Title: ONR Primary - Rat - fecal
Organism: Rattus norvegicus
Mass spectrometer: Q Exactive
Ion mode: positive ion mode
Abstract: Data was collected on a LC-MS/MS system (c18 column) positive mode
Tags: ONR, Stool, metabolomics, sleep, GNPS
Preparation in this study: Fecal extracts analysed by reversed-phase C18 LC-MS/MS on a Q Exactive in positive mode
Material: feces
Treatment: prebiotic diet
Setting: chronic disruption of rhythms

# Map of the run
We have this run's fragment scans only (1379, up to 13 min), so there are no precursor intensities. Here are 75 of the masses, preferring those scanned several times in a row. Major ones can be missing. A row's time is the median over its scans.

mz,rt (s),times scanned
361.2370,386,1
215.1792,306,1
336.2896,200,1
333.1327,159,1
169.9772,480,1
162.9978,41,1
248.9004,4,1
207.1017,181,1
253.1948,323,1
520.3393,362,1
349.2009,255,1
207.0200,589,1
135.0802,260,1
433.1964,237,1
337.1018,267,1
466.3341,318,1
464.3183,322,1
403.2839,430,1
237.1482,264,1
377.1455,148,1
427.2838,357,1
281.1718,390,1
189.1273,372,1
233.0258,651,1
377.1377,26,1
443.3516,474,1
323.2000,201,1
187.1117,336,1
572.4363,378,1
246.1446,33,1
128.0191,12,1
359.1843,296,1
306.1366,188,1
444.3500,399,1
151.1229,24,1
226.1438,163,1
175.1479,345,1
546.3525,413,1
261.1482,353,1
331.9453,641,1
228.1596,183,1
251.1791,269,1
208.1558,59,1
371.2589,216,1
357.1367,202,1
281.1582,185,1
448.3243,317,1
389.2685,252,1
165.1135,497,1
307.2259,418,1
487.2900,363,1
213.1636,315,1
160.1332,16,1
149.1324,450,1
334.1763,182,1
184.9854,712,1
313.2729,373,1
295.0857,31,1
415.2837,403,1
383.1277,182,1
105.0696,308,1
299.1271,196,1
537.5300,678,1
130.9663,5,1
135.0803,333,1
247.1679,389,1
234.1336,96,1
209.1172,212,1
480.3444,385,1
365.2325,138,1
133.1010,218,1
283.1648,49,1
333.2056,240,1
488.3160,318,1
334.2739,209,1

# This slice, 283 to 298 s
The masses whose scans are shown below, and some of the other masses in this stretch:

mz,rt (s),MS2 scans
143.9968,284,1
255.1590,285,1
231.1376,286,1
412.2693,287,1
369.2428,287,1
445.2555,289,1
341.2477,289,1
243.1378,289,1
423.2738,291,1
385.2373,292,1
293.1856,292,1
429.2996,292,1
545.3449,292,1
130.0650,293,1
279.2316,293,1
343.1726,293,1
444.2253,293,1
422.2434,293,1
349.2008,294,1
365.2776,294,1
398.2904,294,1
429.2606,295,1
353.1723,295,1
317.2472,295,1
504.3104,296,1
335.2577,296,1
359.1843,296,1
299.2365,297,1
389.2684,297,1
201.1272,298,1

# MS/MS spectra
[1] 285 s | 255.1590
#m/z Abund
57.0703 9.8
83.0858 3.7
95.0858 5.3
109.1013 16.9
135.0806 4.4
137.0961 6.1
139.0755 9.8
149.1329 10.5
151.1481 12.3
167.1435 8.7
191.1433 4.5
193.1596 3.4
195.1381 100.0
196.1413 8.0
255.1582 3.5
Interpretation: C14H23O4+; most likely C14H22O4 as [M+H]+. No structure assigned. Confidence 0.91.
Peak formulas, by exact mass: 57.0703 = C4H9+; 95.0858 = C7H11+; 109.1013 = C8H13+; 135.0806 = C9H11O+; 137.0961 = C9H13O+; 139.0755 = C8H11O2+; 149.1329 = C11H17+; 151.1481 = C11H19+; 167.1435 = C11H19O+ loss of C3H4O3; 191.1433 = C13H19O+ loss of CH2O2 + H2O; 195.1381 = C12H19O2+ loss of C2H4O2; 255.1582 = C14H23O4+ (precursor)

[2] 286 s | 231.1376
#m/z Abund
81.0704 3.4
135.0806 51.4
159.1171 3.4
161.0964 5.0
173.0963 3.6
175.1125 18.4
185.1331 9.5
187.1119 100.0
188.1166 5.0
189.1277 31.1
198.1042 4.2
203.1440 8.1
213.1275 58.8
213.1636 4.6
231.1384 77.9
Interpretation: Composition C15H19O2+; not identified further. Confidence 1.00.
Peak formulas, by exact mass: 135.0806 = C9H11O+ loss of C6H8O; 161.0964 = C11H13O+ loss of C4H6O; 175.1125 = C12H15O+ loss of C3H4O; 185.1331 = C14H17+ loss of CH2O2; 187.1119 = C13H15O+ loss of C2H4O; 189.1277 = C13H17O+ loss of C2H2O; 203.1440 = C14H19O+ loss of CO; 213.1275 = C15H17O+ loss of H2O; 231.1384 = C15H19O2+ (precursor)

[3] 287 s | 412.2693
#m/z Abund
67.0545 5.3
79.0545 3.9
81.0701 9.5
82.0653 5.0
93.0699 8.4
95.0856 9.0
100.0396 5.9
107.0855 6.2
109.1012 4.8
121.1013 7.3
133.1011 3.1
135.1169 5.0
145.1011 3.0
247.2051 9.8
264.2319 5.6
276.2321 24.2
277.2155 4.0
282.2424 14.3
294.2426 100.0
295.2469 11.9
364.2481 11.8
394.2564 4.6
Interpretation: Composition C22H38NO6+; not identified further. Confidence 0.97.
Peak formulas, by exact mass: 67.0545 = C5H7+; 81.0701 = C6H9+; 82.0653 = C5H8N+; 93.0699 = C7H9+; 95.0856 = C7H11+; 100.0396 = C4H6NO2+; 107.0855 = C8H11+; 109.1012 = C8H13+; 121.1013 = C9H13+; 135.1169 = C10H15+; 247.2051 = C17H27O+; 264.2319 = C17H30NO+; 276.2321 = C18H30NO+; 282.2424 = C17H32NO2+; 294.2426 = C18H32NO2+; 364.2481 = C21H34NO4+ loss of CH4O2

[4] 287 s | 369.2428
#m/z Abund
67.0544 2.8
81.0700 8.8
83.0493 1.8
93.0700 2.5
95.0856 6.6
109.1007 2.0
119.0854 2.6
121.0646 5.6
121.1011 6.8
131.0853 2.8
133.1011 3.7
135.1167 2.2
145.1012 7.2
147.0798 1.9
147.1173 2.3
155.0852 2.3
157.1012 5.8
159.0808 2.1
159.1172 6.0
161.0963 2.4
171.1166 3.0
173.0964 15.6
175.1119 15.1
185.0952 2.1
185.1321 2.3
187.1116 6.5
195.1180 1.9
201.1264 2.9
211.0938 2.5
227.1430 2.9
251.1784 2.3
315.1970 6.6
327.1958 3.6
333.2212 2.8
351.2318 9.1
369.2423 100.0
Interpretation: Composition C24H33O3+; not identified further. Confidence 1.00. Likely class: Steroids and steroid derivatives.
Peak formulas, by exact mass: 67.0544 = C5H7+; 81.0700 = C6H9+; 83.0493 = C5H7O+; 93.0700 = C7H9+; 95.0856 = C7H11+; 109.1007 = C8H13+; 119.0854 = C9H11+; 121.0646 = C8H9O+; 121.1011 = C9H13+; 131.0853 = C10H11+; 133.1011 = C10H13+; 135.1167 = C10H15+; 145.1012 = C11H13+; 147.0798 = C10H11O+; 147.1173 = C11H15+; 155.0852 = C12H11+; 157.1012 = C12H13+; 159.0808 = C11H11O+; 159.1172 = C12H15+; 161.0963 = C11H13O+; 171.1166 = C13H15+; 173.0964 = C12H13O+; 175.1119 = C12H15O+; 185.1321 = C14H17+; 187.1116 = C13H15O+; 227.1430 = C16H19O+; 315.1970 = C20H27O3+ loss of C4H6; 327.1958 = C21H27O3+ loss of C3H6; 333.2212 = C24H29O+ loss of 2 H2O; 351.2318 = C24H31O2+ loss of H2O; 369.2423 = C24H33O3+ (precursor)

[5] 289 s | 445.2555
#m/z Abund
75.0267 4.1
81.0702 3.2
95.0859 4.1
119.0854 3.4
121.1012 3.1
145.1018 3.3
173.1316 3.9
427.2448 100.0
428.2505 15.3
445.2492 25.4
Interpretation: C24H38NaO6+; most likely C24H38O6 as [M+Na]+. No structure assigned. Confidence 0.93.
Peak formulas, by exact mass: 95.0859 = C7H11+; 427.2448 = C24H36NaO5+ loss of H2O

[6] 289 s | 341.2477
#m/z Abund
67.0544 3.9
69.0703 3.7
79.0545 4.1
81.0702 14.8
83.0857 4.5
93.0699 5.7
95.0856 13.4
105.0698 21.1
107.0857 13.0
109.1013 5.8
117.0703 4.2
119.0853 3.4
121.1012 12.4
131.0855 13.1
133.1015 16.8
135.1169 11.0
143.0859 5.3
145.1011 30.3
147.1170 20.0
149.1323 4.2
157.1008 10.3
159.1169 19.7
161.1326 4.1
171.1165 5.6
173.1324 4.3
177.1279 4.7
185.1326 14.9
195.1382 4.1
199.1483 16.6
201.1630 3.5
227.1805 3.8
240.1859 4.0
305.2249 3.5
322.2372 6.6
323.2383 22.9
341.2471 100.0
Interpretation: Composition C23H33O2+; not identified further. Confidence 1.00.
Peak formulas, by exact mass: 67.0544 = C5H7+; 69.0703 = C5H9+; 79.0545 = C6H7+; 81.0702 = C6H9+; 83.0857 = C6H11+; 93.0699 = C7H9+; 95.0856 = C7H11+; 105.0698 = C8H9+; 107.0857 = C8H11+; 109.1013 = C8H13+; 117.0703 = C9H9+; 119.0853 = C9H11+; 121.1012 = C9H13+; 131.0855 = C10H11+; 133.1015 = C10H13+; 135.1169 = C10H15+; 143.0859 = C11H11+; 145.1011 = C11H13+; 147.1170 = C11H15+; 149.1323 = C11H17+; 157.1008 = C12H13+; 159.1169 = C12H15+; 161.1326 = C12H17+; 171.1165 = C13H15+; 173.1324 = C13H17+; 177.1279 = C12H17O+; 185.1326 = C14H17+; 195.1382 = C12H19O2+; 199.1483 = C15H19+; 201.1630 = C15H21+; 227.1805 = C17H23+; 323.2383 = C23H31O+ loss of H2O; 341.2471 = C23H33O2+ (precursor)

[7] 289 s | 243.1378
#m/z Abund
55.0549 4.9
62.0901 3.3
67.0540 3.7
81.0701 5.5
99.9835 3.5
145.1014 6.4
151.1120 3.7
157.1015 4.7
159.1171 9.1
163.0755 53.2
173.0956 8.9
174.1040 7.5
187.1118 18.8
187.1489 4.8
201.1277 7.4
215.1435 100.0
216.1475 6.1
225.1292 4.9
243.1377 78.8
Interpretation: Composition C16H19O2+; not identified further. Confidence 0.99.
Peak formulas, by exact mass: 55.0549 = C4H7+; 81.0701 = C6H9+; 145.1014 = C11H13+ loss of C5H6O2; 157.1015 = C12H13+ loss of C4H6O2; 159.1171 = C12H15+ loss of C4H4O2; 163.0755 = C10H11O2+ loss of C6H8; 173.0956 = C12H13O+ loss of C4H6O; 187.1118 = C13H15O+ loss of C3H4O; 187.1489 = C14H19+ loss of C2O2; 201.1277 = C14H17O+ loss of C2H2O; 215.1435 = C15H19O+ loss of CO; 243.1377 = C16H19O2+ (precursor)

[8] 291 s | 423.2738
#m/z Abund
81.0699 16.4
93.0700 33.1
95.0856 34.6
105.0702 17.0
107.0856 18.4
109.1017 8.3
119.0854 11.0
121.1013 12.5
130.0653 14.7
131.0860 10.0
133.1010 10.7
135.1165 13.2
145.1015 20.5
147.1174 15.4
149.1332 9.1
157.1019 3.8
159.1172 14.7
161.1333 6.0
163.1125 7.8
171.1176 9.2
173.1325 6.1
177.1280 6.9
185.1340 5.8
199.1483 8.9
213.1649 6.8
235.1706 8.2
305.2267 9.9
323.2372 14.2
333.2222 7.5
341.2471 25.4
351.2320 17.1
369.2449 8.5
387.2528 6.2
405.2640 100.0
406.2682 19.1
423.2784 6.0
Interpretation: Appears at about the same time as scan 5, and the two masses fit one molecule, C24H38O6, as [M+Na]+ there and [M+H]+ here. The ion is then C24H39O6+.
Peak formulas, by exact mass: 81.0699 = C6H9+; 93.0700 = C7H9+; 95.0856 = C7H11+; 105.0702 = C8H9+; 107.0856 = C8H11+; 109.1017 = C8H13+; 119.0854 = C9H11+; 121.1013 = C9H13+; 131.0860 = C10H11+; 133.1010 = C10H13+; 135.1165 = C10H15+; 145.1015 = C11H13+; 147.1174 = C11H15+; 149.1332 = C11H17+; 159.1172 = C12H15+; 161.1333 = C12H17+; 163.1125 = C11H15O+; 171.1176 = C13H15+; 173.1325 = C13H17+; 177.1280 = C12H17O+; 199.1483 = C15H19+; 213.1649 = C16H21+; 305.2267 = C23H29+; 323.2372 = C23H31O+; 333.2222 = C24H29O+; 341.2471 = C23H33O2+; 351.2320 = C24H31O2+; 387.2528 = C24H35O4+ loss of 2 H2O; 405.2640 = C24H37O5+ loss of H2O; 423.2784 = C24H39O6+ (precursor)

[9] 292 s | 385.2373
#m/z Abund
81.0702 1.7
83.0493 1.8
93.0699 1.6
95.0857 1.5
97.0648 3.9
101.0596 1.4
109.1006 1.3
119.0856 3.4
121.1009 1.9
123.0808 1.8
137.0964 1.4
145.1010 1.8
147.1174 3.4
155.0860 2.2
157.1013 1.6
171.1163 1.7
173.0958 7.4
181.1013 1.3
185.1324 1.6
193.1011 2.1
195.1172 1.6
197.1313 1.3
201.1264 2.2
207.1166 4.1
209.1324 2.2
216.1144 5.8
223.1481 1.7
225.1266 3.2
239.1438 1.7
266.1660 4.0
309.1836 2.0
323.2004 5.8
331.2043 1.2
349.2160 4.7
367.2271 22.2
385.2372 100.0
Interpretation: Composition C24H33O4+; not identified further. Confidence 0.99.
Peak formulas, by exact mass: 81.0702 = C6H9+; 83.0493 = C5H7O+; 93.0699 = C7H9+; 95.0857 = C7H11+; 97.0648 = C6H9O+; 101.0596 = C5H9O2+; 109.1006 = C8H13+; 119.0856 = C9H11+; 121.1009 = C9H13+; 123.0808 = C8H11O+; 137.0964 = C9H13O+; 145.1010 = C11H13+; 147.1174 = C11H15+; 155.0860 = C12H11+; 157.1013 = C12H13+; 171.1163 = C13H15+; 173.0958 = C12H13O+; 181.1013 = C14H13+; 185.1324 = C14H17+; 193.1011 = C15H13+; 195.1172 = C15H15+; 207.1166 = C16H15+; 209.1324 = C16H17+; 216.1144 = C14H16O2+•; 223.1481 = C17H19+; 225.1266 = C16H17O+; 239.1438 = C17H19O+; 266.1660 = C19H22O+•; 323.2004 = C22H27O2+ loss of C2H6O2; 349.2160 = C24H29O2+ loss of 2 H2O; 367.2271 = C24H31O3+ loss of H2O; 385.2372 = C24H33O4+ (precursor)

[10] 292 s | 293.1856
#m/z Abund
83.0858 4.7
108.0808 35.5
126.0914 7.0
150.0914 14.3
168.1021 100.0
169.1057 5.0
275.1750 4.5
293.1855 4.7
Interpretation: Composition C16H25N2O3+; not identified further. Confidence 0.98.
Peak formulas, by exact mass: 83.0858 = C6H11+; 108.0808 = C7H10N+; 126.0914 = C7H12NO+; 150.0914 = C9H12NO+; 168.1021 = C9H14NO2+; 275.1750 = C16H23N2O2+ loss of H2O; 293.1855 = C16H25N2O3+ (precursor)

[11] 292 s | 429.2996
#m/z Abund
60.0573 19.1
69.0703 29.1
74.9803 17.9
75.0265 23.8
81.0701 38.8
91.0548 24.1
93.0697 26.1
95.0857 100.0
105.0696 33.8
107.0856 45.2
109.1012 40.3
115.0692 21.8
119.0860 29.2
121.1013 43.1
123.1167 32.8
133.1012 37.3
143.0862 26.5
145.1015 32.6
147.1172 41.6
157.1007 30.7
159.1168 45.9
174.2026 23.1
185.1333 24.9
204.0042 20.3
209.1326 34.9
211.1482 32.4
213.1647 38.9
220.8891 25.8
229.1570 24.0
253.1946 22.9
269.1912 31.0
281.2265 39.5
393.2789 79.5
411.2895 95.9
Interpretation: Composition C27H41O4+; not identified further. Confidence 1.00.
Peak formulas, by exact mass: 69.0703 = C5H9+; 81.0701 = C6H9+; 91.0548 = C7H7+; 93.0697 = C7H9+; 95.0857 = C7H11+; 105.0696 = C8H9+; 107.0856 = C8H11+; 109.1012 = C8H13+; 119.0860 = C9H11+; 121.1013 = C9H13+; 123.1167 = C9H15+; 133.1012 = C10H13+; 143.0862 = C11H11+; 145.1015 = C11H13+; 147.1172 = C11H15+; 157.1007 = C12H13+; 159.1168 = C12H15+; 185.1333 = C14H17+; 209.1326 = C16H17+; 211.1482 = C16H19+; 213.1647 = C16H21+; 253.1946 = C19H25+; 269.1912 = C19H25O+; 281.2265 = C21H29+; 393.2789 = C27H37O2+ loss of 2 H2O; 411.2895 = C27H39O3+ loss of H2O

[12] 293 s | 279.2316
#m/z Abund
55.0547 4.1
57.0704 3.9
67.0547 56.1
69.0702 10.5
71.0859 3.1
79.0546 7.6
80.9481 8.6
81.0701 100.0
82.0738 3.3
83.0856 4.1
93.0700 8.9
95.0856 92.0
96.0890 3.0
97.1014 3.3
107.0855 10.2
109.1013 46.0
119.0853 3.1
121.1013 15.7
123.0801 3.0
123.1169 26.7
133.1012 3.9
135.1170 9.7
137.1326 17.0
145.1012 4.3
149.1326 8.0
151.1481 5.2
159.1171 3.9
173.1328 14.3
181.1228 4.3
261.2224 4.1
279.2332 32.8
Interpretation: Composition C18H31O2+; not identified further. Confidence 1.00. Likely class: Fatty Acyls.
Peak formulas, by exact mass: 55.0547 = C4H7+; 67.0547 = C5H7+; 69.0702 = C5H9+; 79.0546 = C6H7+; 81.0701 = C6H9+; 83.0856 = C6H11+; 93.0700 = C7H9+; 95.0856 = C7H11+; 107.0855 = C8H11+; 109.1013 = C8H13+; 121.1013 = C9H13+; 123.1169 = C9H15+; 135.1170 = C10H15+; 137.1326 = C10H17+; 145.1012 = C11H13+; 149.1326 = C11H17+; 151.1481 = C11H19+; 181.1228 = C11H17O2+ loss of C7H14; 261.2224 = C18H29O+ loss of H2O; 279.2332 = C18H31O2+ (precursor)

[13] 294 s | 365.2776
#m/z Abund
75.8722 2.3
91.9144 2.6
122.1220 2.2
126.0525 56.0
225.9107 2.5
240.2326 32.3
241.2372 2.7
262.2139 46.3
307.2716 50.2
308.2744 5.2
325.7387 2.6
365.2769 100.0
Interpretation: [M+Na]+ of C19H38N2O3: Lauramidopropyl betaine, CCCCCCCCCCCC(=O)NCCC[N+](C)(C)CC(=O)[O-], or an isomer much like it. Confidence 0.94.
Peak formulas, by exact mass: 126.0525 = C4H9NNaO2+; 240.2326 = C15H30NO+; 262.2139 = C15H29NNaO+; 307.2716 = C17H36N2NaO+ loss of C2H2O2; 365.2769 = C19H38N2NaO3+ (precursor)

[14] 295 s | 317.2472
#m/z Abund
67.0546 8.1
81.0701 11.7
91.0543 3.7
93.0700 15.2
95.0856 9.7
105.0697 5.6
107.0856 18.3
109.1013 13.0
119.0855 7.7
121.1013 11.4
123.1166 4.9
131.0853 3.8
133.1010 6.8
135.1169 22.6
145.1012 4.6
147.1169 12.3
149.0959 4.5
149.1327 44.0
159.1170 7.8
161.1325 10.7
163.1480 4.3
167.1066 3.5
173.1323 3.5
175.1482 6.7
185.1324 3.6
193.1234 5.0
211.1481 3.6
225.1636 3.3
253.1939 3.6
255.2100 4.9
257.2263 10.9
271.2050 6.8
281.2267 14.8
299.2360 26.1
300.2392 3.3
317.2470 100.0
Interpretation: Composition C21H33O2+; not identified further. Confidence 1.00.
Peak formulas, by exact mass: 67.0546 = C5H7+; 81.0701 = C6H9+; 91.0543 = C7H7+; 93.0700 = C7H9+; 95.0856 = C7H11+; 105.0697 = C8H9+; 107.0856 = C8H11+; 109.1013 = C8H13+; 119.0855 = C9H11+; 121.1013 = C9H13+; 123.1166 = C9H15+; 131.0853 = C10H11+; 133.1010 = C10H13+; 135.1169 = C10H15+; 145.1012 = C11H13+; 147.1169 = C11H15+; 149.0959 = C10H13O+; 149.1327 = C11H17+; 159.1170 = C12H15+; 161.1325 = C12H17+; 163.1480 = C12H19+; 167.1066 = C10H15O2+; 173.1323 = C13H17+; 175.1482 = C13H19+; 185.1324 = C14H17+; 193.1234 = C12H17O2+; 255.2100 = C19H27+ loss of C2H6O2; 257.2263 = C19H29+ loss of C2H4O2; 271.2050 = C19H27O+ loss of C2H6O; 281.2267 = C21H29+ loss of 2 H2O; 299.2360 = C21H31O+ loss of H2O; 317.2470 = C21H33O2+ (precursor)

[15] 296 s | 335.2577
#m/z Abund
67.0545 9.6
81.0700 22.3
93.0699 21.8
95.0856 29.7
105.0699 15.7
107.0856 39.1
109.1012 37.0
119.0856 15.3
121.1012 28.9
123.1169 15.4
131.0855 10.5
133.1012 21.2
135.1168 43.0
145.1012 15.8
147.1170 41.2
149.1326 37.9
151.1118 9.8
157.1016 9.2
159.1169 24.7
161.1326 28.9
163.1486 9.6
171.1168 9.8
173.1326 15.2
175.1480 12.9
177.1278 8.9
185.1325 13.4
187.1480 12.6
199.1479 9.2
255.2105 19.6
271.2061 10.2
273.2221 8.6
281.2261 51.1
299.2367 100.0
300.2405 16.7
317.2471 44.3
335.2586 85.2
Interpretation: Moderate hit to 11-Keto-pregnanediol, CC(O)C1CCC2C3CCC4CC(O)CCC4(C)C3C(=O)CC12C; C21H34O3 as [M+H]+. The formula is firmer than the structure.
Peak formulas, by exact mass: 95.0856 = C7H11+; 105.0699 = C8H9+; 107.0856 = C8H11+; 109.1012 = C8H13+; 119.0856 = C9H11+; 121.1012 = C9H13+; 123.1169 = C9H15+; 131.0855 = C10H11+; 133.1012 = C10H13+; 135.1168 = C10H15+; 145.1012 = C11H13+; 147.1170 = C11H15+; 149.1326 = C11H17+; 157.1016 = C12H13+; 159.1169 = C12H15+; 161.1326 = C12H17+; 171.1168 = C13H15+; 173.1326 = C13H17+; 175.1480 = C13H19+; 177.1278 = C12H17O+; 187.1480 = C14H19+; 255.2105 = C19H27+; 281.2261 = C21H29+ loss of 3 H2O; 299.2367 = C21H31O+ loss of 2 H2O; 317.2471 = C21H33O2+ loss of H2O; 335.2586 = C21H35O3+ (precursor)

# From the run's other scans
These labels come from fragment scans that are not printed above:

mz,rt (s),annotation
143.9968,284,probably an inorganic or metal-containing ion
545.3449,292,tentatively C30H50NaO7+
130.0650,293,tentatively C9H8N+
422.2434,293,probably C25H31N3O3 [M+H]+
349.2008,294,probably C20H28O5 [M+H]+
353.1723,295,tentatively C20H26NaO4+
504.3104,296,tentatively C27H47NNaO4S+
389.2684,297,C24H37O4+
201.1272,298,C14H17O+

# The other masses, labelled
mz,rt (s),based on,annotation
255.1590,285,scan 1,probably C14H22O4 [M+H]+
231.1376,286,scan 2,C15H19O2+
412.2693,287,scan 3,C22H38NO6+
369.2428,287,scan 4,C24H33O3+
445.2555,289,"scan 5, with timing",probably [M+Na]+ of the molecule that gives 423.2738 (C24H38O6)
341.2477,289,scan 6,C23H33O2+
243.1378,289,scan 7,C16H19O2+
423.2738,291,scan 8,probably C24H38O6 [M+H]+
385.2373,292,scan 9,C24H33O4+
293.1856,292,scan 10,C16H25N2O3+
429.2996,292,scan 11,C27H41O4+
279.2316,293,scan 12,C18H31O2+
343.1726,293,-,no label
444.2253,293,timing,probably [M+Na]+ of the molecule that gives 422.2434 (C25H31N3O3)
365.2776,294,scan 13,"Lauramidopropyl betaine or an isomer, C19H38N2O3 [M+Na]+, usually a lab contaminant"
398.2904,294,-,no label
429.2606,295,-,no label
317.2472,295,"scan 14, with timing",probably [M+H-H2O]+ of the molecule that gives 335.2577 (tentatively 11-Keto-pregnanediol or an isomer)
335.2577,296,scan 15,"tentatively 11-Keto-pregnanediol or an isomer, C21H34O3 [M+H]+"
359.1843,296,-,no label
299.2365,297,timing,probably [M+H-2H2O]+ of the molecule that gives 335.2577 (tentatively 11-Keto-pregnanediol or an isomer)

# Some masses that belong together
- At 291 s, 2 masses probably come from one molecule, C24H38O6: 423.2738 [M+H]+ and 445.2555 [M+Na]+.
- At 293 s, 2 masses probably come from one molecule, C25H31N3O3: 422.2434 [M+H]+ and 444.2253 [M+Na]+.
- At 296 s, 3 masses probably come from one molecule, tentatively 11-Keto-pregnanediol or an isomer (C21H34O3): 335.2577 [M+H]+, 317.2472 [M+H-H2O]+ and 299.2365 [M+H-2H2O]+.